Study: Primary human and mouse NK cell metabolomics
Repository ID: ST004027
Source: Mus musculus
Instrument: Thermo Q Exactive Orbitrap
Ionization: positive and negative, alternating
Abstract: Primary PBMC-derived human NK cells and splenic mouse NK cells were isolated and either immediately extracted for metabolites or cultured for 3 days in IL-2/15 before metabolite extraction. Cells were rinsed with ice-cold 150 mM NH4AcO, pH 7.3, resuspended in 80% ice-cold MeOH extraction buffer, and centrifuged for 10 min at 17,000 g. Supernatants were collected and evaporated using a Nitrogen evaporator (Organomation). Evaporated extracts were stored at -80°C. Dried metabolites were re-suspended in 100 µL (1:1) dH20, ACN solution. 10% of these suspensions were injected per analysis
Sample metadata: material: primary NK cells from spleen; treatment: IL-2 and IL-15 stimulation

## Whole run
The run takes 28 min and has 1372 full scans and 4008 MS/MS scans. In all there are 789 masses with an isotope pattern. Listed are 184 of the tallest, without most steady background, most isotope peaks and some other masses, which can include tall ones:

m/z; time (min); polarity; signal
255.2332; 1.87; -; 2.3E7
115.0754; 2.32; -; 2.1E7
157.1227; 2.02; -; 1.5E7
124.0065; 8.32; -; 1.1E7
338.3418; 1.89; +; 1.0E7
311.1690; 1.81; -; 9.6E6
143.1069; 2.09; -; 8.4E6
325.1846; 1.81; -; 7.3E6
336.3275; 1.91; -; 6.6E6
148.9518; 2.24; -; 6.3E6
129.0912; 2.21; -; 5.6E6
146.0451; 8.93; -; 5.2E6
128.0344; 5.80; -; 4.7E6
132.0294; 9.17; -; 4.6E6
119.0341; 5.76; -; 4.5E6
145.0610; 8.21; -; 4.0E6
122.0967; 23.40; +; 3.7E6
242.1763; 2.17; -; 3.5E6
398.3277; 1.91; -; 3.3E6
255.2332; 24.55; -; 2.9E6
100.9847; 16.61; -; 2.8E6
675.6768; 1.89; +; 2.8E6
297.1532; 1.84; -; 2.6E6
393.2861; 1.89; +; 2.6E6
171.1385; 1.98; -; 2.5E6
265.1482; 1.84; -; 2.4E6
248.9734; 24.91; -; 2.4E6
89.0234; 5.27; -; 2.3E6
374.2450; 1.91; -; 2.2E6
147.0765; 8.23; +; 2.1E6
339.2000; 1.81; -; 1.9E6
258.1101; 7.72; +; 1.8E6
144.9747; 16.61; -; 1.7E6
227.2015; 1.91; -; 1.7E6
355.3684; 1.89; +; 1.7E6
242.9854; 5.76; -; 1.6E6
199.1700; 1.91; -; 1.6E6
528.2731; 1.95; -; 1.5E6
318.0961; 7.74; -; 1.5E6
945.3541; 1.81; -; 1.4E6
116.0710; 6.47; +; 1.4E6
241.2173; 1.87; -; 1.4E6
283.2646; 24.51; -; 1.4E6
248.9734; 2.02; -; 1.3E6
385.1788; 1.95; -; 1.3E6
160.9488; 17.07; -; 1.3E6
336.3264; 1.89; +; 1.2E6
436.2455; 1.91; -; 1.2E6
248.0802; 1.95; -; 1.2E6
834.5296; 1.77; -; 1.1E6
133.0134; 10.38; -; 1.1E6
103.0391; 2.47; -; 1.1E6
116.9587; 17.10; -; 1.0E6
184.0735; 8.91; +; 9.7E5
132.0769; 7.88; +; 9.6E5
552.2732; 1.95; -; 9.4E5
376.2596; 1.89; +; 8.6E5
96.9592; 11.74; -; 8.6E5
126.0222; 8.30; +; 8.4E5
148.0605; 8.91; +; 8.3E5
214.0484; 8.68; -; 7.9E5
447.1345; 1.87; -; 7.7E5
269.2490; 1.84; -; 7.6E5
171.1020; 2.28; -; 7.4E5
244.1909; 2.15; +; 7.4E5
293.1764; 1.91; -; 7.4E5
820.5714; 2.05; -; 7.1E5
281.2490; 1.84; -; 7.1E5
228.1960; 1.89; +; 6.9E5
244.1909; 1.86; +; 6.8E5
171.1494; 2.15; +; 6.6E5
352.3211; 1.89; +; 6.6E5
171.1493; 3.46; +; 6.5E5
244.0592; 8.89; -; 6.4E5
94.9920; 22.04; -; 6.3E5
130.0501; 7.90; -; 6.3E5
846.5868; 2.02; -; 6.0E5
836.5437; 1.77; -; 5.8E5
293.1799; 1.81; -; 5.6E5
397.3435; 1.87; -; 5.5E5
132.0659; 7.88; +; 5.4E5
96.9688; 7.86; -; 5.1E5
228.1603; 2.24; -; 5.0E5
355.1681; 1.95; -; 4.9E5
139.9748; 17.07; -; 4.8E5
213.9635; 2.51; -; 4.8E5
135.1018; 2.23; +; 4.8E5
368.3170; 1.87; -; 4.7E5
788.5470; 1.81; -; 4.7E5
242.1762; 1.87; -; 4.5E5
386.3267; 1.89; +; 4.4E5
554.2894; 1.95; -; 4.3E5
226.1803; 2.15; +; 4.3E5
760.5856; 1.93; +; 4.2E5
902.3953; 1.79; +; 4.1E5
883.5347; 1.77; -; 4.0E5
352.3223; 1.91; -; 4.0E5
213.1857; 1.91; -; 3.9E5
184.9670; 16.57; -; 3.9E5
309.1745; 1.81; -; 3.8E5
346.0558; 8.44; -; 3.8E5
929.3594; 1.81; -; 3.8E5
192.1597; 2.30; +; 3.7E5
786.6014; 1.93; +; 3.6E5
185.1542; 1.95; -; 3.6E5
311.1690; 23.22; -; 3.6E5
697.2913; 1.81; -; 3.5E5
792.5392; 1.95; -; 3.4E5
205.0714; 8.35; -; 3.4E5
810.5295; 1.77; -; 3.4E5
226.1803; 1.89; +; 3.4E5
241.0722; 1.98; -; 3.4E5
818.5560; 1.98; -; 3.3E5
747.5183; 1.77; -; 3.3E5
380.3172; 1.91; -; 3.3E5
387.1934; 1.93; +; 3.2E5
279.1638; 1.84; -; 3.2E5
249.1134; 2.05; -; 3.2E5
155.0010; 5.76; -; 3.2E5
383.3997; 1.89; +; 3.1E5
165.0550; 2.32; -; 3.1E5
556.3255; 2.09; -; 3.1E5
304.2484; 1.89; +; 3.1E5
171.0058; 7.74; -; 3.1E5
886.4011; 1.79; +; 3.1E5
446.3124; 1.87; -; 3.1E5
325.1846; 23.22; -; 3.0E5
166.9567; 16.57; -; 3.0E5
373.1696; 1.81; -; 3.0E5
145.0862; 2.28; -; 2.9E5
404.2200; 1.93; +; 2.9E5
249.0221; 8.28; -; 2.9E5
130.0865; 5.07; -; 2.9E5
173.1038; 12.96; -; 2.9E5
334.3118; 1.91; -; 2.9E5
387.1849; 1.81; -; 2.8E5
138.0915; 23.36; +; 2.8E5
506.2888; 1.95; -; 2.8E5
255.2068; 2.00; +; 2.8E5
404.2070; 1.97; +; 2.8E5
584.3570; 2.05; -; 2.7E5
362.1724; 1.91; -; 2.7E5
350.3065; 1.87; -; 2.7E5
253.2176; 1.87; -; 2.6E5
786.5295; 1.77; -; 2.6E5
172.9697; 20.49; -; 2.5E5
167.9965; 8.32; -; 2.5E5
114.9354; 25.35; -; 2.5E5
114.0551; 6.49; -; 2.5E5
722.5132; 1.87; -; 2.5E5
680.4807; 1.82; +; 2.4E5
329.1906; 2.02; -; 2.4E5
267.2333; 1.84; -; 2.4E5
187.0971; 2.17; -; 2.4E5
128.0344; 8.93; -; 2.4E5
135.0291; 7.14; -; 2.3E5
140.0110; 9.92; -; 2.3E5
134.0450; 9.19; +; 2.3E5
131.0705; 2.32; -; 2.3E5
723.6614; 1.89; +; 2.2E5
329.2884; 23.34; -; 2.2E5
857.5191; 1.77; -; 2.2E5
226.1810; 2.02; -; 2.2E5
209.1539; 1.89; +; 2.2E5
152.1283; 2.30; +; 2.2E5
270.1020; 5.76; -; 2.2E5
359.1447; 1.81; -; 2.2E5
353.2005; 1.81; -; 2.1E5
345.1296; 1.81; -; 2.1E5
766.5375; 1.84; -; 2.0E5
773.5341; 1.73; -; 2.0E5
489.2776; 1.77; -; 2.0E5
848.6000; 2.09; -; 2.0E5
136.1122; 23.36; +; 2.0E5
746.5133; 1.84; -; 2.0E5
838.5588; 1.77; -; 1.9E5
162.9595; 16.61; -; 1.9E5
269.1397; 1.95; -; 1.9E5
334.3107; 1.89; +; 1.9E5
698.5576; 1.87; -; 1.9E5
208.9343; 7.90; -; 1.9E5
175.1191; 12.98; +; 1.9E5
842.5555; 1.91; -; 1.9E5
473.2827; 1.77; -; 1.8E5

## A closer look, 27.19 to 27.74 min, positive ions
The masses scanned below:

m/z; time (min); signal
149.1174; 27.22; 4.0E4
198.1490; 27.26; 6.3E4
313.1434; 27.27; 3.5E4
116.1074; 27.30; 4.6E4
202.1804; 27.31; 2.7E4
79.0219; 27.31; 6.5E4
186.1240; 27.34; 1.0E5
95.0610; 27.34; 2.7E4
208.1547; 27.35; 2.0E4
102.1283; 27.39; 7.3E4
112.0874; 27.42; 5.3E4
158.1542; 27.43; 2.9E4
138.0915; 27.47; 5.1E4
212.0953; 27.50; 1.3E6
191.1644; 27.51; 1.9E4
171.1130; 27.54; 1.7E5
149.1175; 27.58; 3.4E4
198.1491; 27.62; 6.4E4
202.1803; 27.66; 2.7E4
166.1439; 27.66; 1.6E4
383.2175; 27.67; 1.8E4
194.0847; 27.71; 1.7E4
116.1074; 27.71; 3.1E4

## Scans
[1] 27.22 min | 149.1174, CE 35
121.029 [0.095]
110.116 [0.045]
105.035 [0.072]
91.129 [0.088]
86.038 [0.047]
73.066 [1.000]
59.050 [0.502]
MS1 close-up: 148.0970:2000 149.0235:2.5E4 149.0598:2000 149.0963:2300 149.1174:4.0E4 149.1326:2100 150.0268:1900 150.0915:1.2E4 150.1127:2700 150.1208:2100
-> Likely formula C7H16O3 ([M+H]+, ion C7H17O3+). (p = 0.97). Class: Organooxygen compounds.
Ranked candidates for C7H16O3 [M+H]+: 1-(1-methoxypropan-2-yloxy)propan-2-ol, COCC(C)OCC(C)O, p=0.10; 2-(2-methoxypropoxy)propan-1-ol, COC(C)COC(C)CO, p=0.03; none of these, p=0.87
Annotated peaks: m/z 59.050 C3H7O+ (C4H10O2 lost); m/z 73.066 C4H9O+ (C3H8O2 lost)

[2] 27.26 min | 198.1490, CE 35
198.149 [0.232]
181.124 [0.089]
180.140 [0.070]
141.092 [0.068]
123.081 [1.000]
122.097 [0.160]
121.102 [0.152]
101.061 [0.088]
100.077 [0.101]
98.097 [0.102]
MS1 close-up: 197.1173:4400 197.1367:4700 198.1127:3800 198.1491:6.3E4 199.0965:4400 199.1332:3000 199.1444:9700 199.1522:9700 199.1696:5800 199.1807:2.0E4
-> Ion formula C11H20NO2+; adduct and structure open. (p = 1.00).
Annotated peaks: m/z 98.097 C6H12N+ (C5H8O2 lost); m/z 100.077 C5H10NO+ (C6H10O lost); m/z 101.061 C5H9O2+ (C6H11N lost); m/z 121.102 C9H13+ (C2H7NO2 lost); m/z 122.097 C8H12N+ (C3H8O2 lost); m/z 123.081 C8H11O+ (C3H9NO lost); m/z 141.092 C8H13O2+ (C3H7N lost); m/z 180.140 C11H18NO+ (H2O lost); m/z 181.124 C11H17O2+ (NH3 lost); m/z 198.149 C11H20NO2+ (precursor)

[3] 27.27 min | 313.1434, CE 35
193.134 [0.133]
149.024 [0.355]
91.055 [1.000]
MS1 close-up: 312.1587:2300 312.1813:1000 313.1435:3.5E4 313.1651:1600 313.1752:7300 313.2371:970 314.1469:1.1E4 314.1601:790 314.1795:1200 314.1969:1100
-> Likely Benzyl butyl phthalate, CCCCOC(=O)c1ccccc1C(=O)OCc1ccccc1 or a close isomer (C19H20O4, [M+H]+). (p = 0.86). Class: Benzene and substituted derivatives.
Annotated peaks: m/z 91.055 C7H7+; m/z 149.024 C8H5O3+ (C11H16O lost)

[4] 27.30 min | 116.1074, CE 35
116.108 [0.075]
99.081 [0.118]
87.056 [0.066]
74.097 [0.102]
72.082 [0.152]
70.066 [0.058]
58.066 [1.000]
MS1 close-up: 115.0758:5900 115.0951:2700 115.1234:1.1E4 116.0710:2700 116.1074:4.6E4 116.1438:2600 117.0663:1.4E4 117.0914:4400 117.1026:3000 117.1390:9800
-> Ion formula C6H14NO+; adduct and structure open. (p = 1.00).
Annotated peaks: m/z 58.066 C3H8N+ (C3H6O lost); m/z 70.066 C4H8N+ (C2H6O lost); m/z 72.082 C4H10N+ (C2H4O lost); m/z 74.097 C4H12N+ (C2H2O lost); m/z 99.081 C6H11O+ (NH3 lost); m/z 116.108 C6H14NO+ (precursor)

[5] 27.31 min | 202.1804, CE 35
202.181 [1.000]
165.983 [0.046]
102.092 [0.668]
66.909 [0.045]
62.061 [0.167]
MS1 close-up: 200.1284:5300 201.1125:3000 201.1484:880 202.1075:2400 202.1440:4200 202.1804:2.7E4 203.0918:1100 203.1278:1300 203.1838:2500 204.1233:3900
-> [M+H]+ of C11H23NO2, probably 4-Hydroxy-1-(2-hydroxyethyl)-2,2,6,6-tetramethylpiperidine, CC1(C)CC(O)CC(C)(C)N1CCO. (p = 0.81).
Ranked candidates for C11H23NO2 [M+H]+: 4-Hydroxy-1-(2-hydroxyethyl)-2,2,6,6-tetramethylpiperidine, CC1(C)CC(O)CC(C)(C)N1CCO, p=0.81; none of these, p=0.19
Annotated peaks: m/z 62.061 C2H8NO+ (C9H16O lost); m/z 102.092 C5H12NO+ (C6H12O lost); m/z 202.181 C11H24NO2+ (precursor)

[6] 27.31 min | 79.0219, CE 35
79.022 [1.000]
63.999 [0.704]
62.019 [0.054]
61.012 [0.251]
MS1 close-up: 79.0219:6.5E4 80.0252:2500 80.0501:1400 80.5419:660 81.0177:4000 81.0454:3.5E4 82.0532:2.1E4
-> Tentatively Dimethyl sulfoxide, C[S+](C)[O-] or a related isomer (C2H6OS, [M+H]+). (p = 0.53).
Ranked candidates for C2H6OS [M+H]+: Dimethyl sulfoxide, C[S+](C)[O-], p=0.09; 2-Mercaptoethanol, OCCS, p=0.04; none of these, p=0.87
Annotated peaks: m/z 61.012 C2H5S+ (H2O lost); m/z 79.022 C2H7OS+ (precursor)

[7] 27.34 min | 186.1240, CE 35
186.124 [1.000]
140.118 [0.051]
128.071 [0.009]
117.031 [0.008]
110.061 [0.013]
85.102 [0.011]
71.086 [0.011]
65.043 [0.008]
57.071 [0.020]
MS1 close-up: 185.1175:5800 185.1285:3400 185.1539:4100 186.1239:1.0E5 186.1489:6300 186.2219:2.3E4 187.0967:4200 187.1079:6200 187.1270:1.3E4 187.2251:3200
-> Ion formula probably C8H16N3O2+. (p = 0.86).
Annotated peaks: m/z 57.071 C4H9+ (C4H7N3O2 lost); m/z 71.086 C5H11+ (C3H5N3O2 lost); m/z 85.102 C6H13+ (C2H3N3O2 lost); m/z 110.061 C6H8NO+ (C2H8N2O lost); m/z 128.071 C6H10NO2+ (C2H6N2 lost); m/z 140.118 C7H14N3+ (CH2O2 lost); m/z 186.124 C8H16N3O2+ (precursor)

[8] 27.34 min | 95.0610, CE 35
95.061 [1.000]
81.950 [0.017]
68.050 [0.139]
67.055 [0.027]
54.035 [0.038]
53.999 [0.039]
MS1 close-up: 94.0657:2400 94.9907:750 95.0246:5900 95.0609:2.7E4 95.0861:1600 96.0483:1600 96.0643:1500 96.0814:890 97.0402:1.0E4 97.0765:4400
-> Likely formula C5H6N2 ([M+H]+, ion C5H7N2+). (p = 0.84).
Ranked candidates for C5H6N2 [M+H]+: 2-methylpyrazine, Cc1cnccn1, p=0.34; 3-Pyridinamine, Nc1cccnc1, p=0.04; 1-Vinylimidazole, C=Cn1ccnc1, p=0.04; none of these, p=0.58
Annotated peaks: m/z 54.035 C3H4N+ (C2H3N lost); m/z 68.050 C4H6N+ (HCN lost); m/z 95.061 C5H7N2+ (precursor)

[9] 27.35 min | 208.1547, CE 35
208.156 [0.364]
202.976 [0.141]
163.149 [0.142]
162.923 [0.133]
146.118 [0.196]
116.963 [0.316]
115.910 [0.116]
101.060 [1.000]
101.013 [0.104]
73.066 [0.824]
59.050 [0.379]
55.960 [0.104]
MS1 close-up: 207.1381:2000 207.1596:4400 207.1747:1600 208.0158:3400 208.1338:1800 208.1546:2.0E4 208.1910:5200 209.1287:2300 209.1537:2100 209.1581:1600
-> Ion formula probably C9H22NO4+. (p = 0.65).
Annotated peaks: m/z 59.050 C3H7O+ (C6H15NO3 lost); m/z 73.066 C4H9O+ (C5H13NO3 lost); m/z 101.060 C5H9O2+; m/z 208.156 C9H22NO4+ (precursor)

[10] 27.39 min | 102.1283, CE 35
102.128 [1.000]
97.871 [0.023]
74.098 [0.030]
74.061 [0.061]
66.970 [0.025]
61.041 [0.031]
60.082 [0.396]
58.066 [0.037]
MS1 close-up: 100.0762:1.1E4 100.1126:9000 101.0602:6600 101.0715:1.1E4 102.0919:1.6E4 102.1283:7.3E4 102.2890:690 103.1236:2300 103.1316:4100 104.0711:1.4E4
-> Ion formula C6H16N+; adduct and structure open. (p = 1.00). Class: Organonitrogen compounds.
Annotated peaks: m/z 58.066 C3H8N+ (C3H8 lost); m/z 60.082 C3H10N+ (C3H6 lost); m/z 74.098 C4H12N+ (C2H4 lost); m/z 102.128 C6H16N+ (precursor)

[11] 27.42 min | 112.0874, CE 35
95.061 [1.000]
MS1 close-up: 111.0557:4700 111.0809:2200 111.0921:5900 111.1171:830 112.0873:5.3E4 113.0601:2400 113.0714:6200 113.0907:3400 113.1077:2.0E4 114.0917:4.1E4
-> [M+H]+ of C5H9N3: Histamine, NCCc1c[nH]cn1, or an isomer much like it. (p = 0.93). Class: Organonitrogen compounds.
Ranked candidates for C5H9N3 [M+H]+: Histamine, NCCc1c[nH]cn1, p=0.48; none of these, p=0.52
Annotated peaks: m/z 95.061 C5H7N2+ (NH3 lost)

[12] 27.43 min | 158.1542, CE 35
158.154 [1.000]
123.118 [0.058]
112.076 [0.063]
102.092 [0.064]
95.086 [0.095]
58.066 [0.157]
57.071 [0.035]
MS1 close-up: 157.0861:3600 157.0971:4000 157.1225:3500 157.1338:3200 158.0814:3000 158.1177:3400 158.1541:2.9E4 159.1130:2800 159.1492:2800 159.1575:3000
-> Likely formula C9H19NO ([M+H]+, ion C9H20NO+). (p = 0.92).
Ranked candidates for C9H19NO [M+H]+: 2,2,6,6-Tetramethyl-4-piperidinol, CC1(C)CC(O)CC(C)(C)N1, p=0.42; none of these, p=0.58
Annotated peaks: m/z 57.071 C4H9+ (C5H11NO lost); m/z 58.066 C3H8N+ (C6H12O lost); m/z 95.086 C7H11+; m/z 102.092 C5H12NO+ (C4H8 lost); m/z 123.118 C9H15+ (H2O + NH3 lost); m/z 158.154 C9H20NO+ (precursor)

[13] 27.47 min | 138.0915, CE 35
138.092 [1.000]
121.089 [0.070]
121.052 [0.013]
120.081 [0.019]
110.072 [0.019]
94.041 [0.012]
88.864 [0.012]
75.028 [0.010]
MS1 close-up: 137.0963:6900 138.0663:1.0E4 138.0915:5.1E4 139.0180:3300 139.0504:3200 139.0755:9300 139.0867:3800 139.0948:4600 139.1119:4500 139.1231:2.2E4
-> Ion formula C8H12NO+; adduct and structure open. (p = 0.98).
Ranked candidates for C8H12NO [M]+: 1-hydroxy-3,4,5-trimethylpyridin-1-ium, Cc1c[n+](O)cc(C)c1C, p=0.13; 1-hydroxy-2,3,6-trimethylpyridin-1-ium, Cc1ccc(C)[n+](O)c1C, p=0.08; 1-hydroxy-2,4,6-trimethylpyridin-1-ium, Cc1cc(C)[n+](O)c(C)c1, p=0.05; 1-hydroxy-2,4,5-trimethylpyridin-1-ium, Cc1cc(C)[n+](O)cc1C, p=0.04; 1-hydroxy-2,3,4-trimethylpyridin-1-ium, Cc1cc[n+](O)c(C)c1C, p=0.04; none of these, p=0.66
Annotated peaks: m/z 120.081 C8H10N+ (H2O lost); m/z 138.092 C8H12NO+ (precursor)

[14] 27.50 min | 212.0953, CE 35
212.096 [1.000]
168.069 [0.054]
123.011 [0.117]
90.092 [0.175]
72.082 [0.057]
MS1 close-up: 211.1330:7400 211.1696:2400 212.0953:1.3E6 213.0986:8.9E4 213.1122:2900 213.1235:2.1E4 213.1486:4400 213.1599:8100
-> Ion formula C7H18NO4S+; adduct and structure open. (p = 1.00). Class: Organic sulfonic acids and derivatives.
Annotated peaks: m/z 72.082 C4H10N+ (C3H8O4S lost); m/z 90.092 C4H12NO+ (C3H6O3S lost); m/z 123.011 C3H7O3S+ (C4H11NO lost); m/z 168.069 C5H14NO3S+ (C2H4O lost); m/z 212.096 C7H18NO4S+ (precursor)

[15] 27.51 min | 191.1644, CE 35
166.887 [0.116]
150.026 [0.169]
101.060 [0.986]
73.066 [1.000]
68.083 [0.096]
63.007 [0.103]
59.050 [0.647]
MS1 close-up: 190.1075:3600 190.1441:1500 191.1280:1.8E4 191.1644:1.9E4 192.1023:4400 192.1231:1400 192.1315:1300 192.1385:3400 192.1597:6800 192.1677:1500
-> Ion formula probably C10H23O3+. (p = 0.68) The spectrum may be mixed.
Annotated peaks: m/z 59.050 C3H7O+ (C7H16O2 lost); m/z 63.007 CH3O3+ (C9H20 lost); m/z 73.066 C4H9O+ (C6H14O2 lost); m/z 101.060 C5H9O2+

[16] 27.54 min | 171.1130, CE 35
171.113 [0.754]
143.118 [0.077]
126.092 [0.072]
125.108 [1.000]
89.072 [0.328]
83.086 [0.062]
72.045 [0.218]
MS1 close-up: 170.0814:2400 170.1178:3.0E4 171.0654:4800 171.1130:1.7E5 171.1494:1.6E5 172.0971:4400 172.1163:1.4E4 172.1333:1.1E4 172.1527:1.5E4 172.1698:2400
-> Ion formula C8H15N2O2+; adduct and structure open. (p = 0.99).
Annotated peaks: m/z 72.045 C3H6NO+ (C5H9NO lost); m/z 83.086 C6H11+ (C2H4N2O2 lost); m/z 89.072 C3H9N2O+ (C5H6O lost); m/z 125.108 C7H13N2+ (CH2O2 lost); m/z 126.092 C7H12NO+ (CH3NO lost); m/z 143.118 C7H15N2O+ (CO lost); m/z 171.113 C8H15N2O2+ (precursor)

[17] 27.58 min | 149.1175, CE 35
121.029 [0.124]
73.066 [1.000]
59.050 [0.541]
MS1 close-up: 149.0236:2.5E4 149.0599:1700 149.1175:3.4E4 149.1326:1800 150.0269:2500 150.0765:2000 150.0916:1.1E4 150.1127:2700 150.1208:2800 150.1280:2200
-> Likely formula C7H16O3 ([M+H]+, ion C7H17O3+). (p = 0.98). Class: Organooxygen compounds.
Ranked candidates for C7H16O3 [M+H]+: 1-(1-methoxypropan-2-yloxy)propan-2-ol, COCC(C)OCC(C)O, p=0.11; 2-(2-methoxypropoxy)propan-1-ol, COC(C)COC(C)CO, p=0.03; none of these, p=0.86
Annotated peaks: m/z 59.050 C3H7O+ (C4H10O2 lost); m/z 73.066 C4H9O+ (C3H8O2 lost)

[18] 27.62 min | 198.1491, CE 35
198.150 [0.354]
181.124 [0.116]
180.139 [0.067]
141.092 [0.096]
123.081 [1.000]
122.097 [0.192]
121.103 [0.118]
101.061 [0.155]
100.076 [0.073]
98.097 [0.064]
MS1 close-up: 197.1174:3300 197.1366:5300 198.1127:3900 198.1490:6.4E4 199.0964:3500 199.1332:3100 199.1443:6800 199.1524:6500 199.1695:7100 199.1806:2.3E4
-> Ion formula C11H20NO2+; adduct and structure open. (p = 1.00).
Annotated peaks: m/z 98.097 C6H12N+ (C5H8O2 lost); m/z 100.076 C5H10NO+ (C6H10O lost); m/z 101.061 C5H9O2+ (C6H11N lost); m/z 121.103 C9H13+ (C2H7NO2 lost); m/z 122.097 C8H12N+ (C3H8O2 lost); m/z 123.081 C8H11O+ (C3H9NO lost); m/z 141.092 C8H13O2+ (C3H7N lost); m/z 180.139 C11H18NO+ (H2O lost); m/z 181.124 C11H17O2+ (NH3 lost); m/z 198.150 C11H20NO2+ (precursor)

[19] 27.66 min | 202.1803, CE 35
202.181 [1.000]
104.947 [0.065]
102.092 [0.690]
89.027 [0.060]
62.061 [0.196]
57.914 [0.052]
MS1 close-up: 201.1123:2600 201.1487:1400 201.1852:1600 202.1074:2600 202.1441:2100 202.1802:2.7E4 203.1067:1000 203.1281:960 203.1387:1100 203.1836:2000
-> Ion formula C11H24NO2+; adduct and structure open. (p = 0.99).
Ranked candidates for C11H23NO2 [M+H]+: 4-Hydroxy-1-(2-hydroxyethyl)-2,2,6,6-tetramethylpiperidine, CC1(C)CC(O)CC(C)(C)N1CCO, p=0.20; none of these, p=0.80
Annotated peaks: m/z 62.061 C2H8NO+ (C9H16O lost); m/z 102.092 C5H12NO+ (C6H12O lost); m/z 202.181 C11H24NO2+ (precursor)

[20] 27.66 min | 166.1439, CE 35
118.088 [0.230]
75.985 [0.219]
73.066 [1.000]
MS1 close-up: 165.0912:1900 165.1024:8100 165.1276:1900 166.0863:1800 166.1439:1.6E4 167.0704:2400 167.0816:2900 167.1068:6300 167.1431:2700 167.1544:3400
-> Ion formula C7H20NO3+; adduct and structure open. Another ion of the same compound would help confirm this. (p = 0.95).
Annotated peaks: m/z 73.066 C4H9O+

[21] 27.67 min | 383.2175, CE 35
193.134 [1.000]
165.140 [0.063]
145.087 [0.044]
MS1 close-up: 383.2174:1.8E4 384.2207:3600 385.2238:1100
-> Ranked ion formulas (unconfirmed): C19H31N2O6+ 0.26; C17H36O7P+ 0.24.

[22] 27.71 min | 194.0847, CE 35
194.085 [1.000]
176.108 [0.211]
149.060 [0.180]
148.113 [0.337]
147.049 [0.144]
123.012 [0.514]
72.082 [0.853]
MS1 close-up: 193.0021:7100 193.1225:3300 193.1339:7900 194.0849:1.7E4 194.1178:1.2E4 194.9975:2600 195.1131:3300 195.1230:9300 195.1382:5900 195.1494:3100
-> Likely formula C7H17NO4S ([M+H-H2O]+, ion C7H16NO3S+). A better scan would help confirm this. (p = 0.71) The spectrum may be mixed.
Ranked candidates for C7H17NO4S [M+H-H2O]+: 3-[2-hydroxypropyl(methyl)amino]propane-1-sulfonic acid, CC(O)CN(C)CCCS(=O)(=O)O, p=0.32; none of these, p=0.68
Annotated peaks: m/z 72.082 C4H10N+ (C3H6O3S lost); m/z 123.012 C3H7O3S+ (C4H9N lost); m/z 147.049 C6H11O2S+ (CH5NO lost); m/z 194.085 C7H16NO3S+ (precursor)

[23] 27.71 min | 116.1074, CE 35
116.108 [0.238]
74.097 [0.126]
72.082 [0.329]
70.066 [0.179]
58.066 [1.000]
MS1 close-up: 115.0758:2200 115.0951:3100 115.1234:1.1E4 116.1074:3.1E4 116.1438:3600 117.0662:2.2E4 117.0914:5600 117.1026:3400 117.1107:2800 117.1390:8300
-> Ion formula C6H14NO+; adduct and structure open. (p = 0.99).
Annotated peaks: m/z 58.066 C3H8N+ (C3H6O lost); m/z 70.066 C4H8N+ (C2H6O lost); m/z 72.082 C4H10N+ (C2H4O lost); m/z 74.097 C4H12N+ (C2H2O lost); m/z 116.108 C6H14NO+ (precursor)

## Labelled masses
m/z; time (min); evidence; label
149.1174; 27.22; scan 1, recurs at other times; probably C7H16O3 [M+H]+ (perhaps background, or a peak's tail)
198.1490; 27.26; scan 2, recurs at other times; C11H20NO2+ (perhaps background, or a peak's tail)
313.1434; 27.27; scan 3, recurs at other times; likely Benzyl butyl phthalate or an isomer, C19H20O4 [M+H]+, usually a lab contaminant (perhaps background, or a peak's tail)
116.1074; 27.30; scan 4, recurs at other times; C6H14NO+ (perhaps background, or a peak's tail)
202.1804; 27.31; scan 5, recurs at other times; likely 4-Hydroxy-1-(2-hydroxyethyl)-2,2,6,6-tetramethylpiperidine, C11H23NO2 [M+H]+, usually a lab contaminant (perhaps background, or a peak's tail)
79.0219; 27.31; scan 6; tentatively Dimethyl sulfoxide or an isomer, C2H6OS [M+H]+, usually a lab contaminant
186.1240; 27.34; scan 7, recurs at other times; tentatively C8H16N3O2+ (perhaps background, or a peak's tail)
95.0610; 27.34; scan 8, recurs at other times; probably C5H6N2 [M+H]+ (perhaps background, or a peak's tail)
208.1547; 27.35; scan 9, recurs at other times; tentatively C9H22NO4+ (perhaps background, or a peak's tail)
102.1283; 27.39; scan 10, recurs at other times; C6H16N+ (perhaps background, or a peak's tail)
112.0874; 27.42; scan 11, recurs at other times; Histamine or an isomer, C5H9N3 [M+H]+ (perhaps background, or a peak's tail)
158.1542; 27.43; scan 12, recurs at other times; probably C9H19NO [M+H]+ (perhaps background, or a peak's tail)
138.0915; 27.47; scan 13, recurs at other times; C8H12NO+ (perhaps background, or a peak's tail)
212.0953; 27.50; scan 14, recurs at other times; C7H18NO4S+ (perhaps background, or a peak's tail)
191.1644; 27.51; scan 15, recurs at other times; tentatively C10H23O3+ (the spectrum may be mixed) (perhaps background, or a peak's tail)
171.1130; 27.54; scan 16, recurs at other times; C8H15N2O2+ (perhaps background, or a peak's tail)
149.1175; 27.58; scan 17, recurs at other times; probably C7H16O3 [M+H]+ (perhaps background, or a peak's tail)
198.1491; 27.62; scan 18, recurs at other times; C11H20NO2+ (perhaps background, or a peak's tail)
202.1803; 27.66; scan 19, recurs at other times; C11H24NO2+ (perhaps background, or a peak's tail)
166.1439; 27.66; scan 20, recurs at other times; probably C7H20NO3+ (perhaps background, or a peak's tail)
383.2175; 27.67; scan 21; no label
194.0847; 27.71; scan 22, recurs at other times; probably C7H17NO4S [M+H-H2O]+ (the spectrum may be mixed) (perhaps background, or a peak's tail)
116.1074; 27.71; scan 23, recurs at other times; C6H14NO+ (perhaps background, or a peak's tail)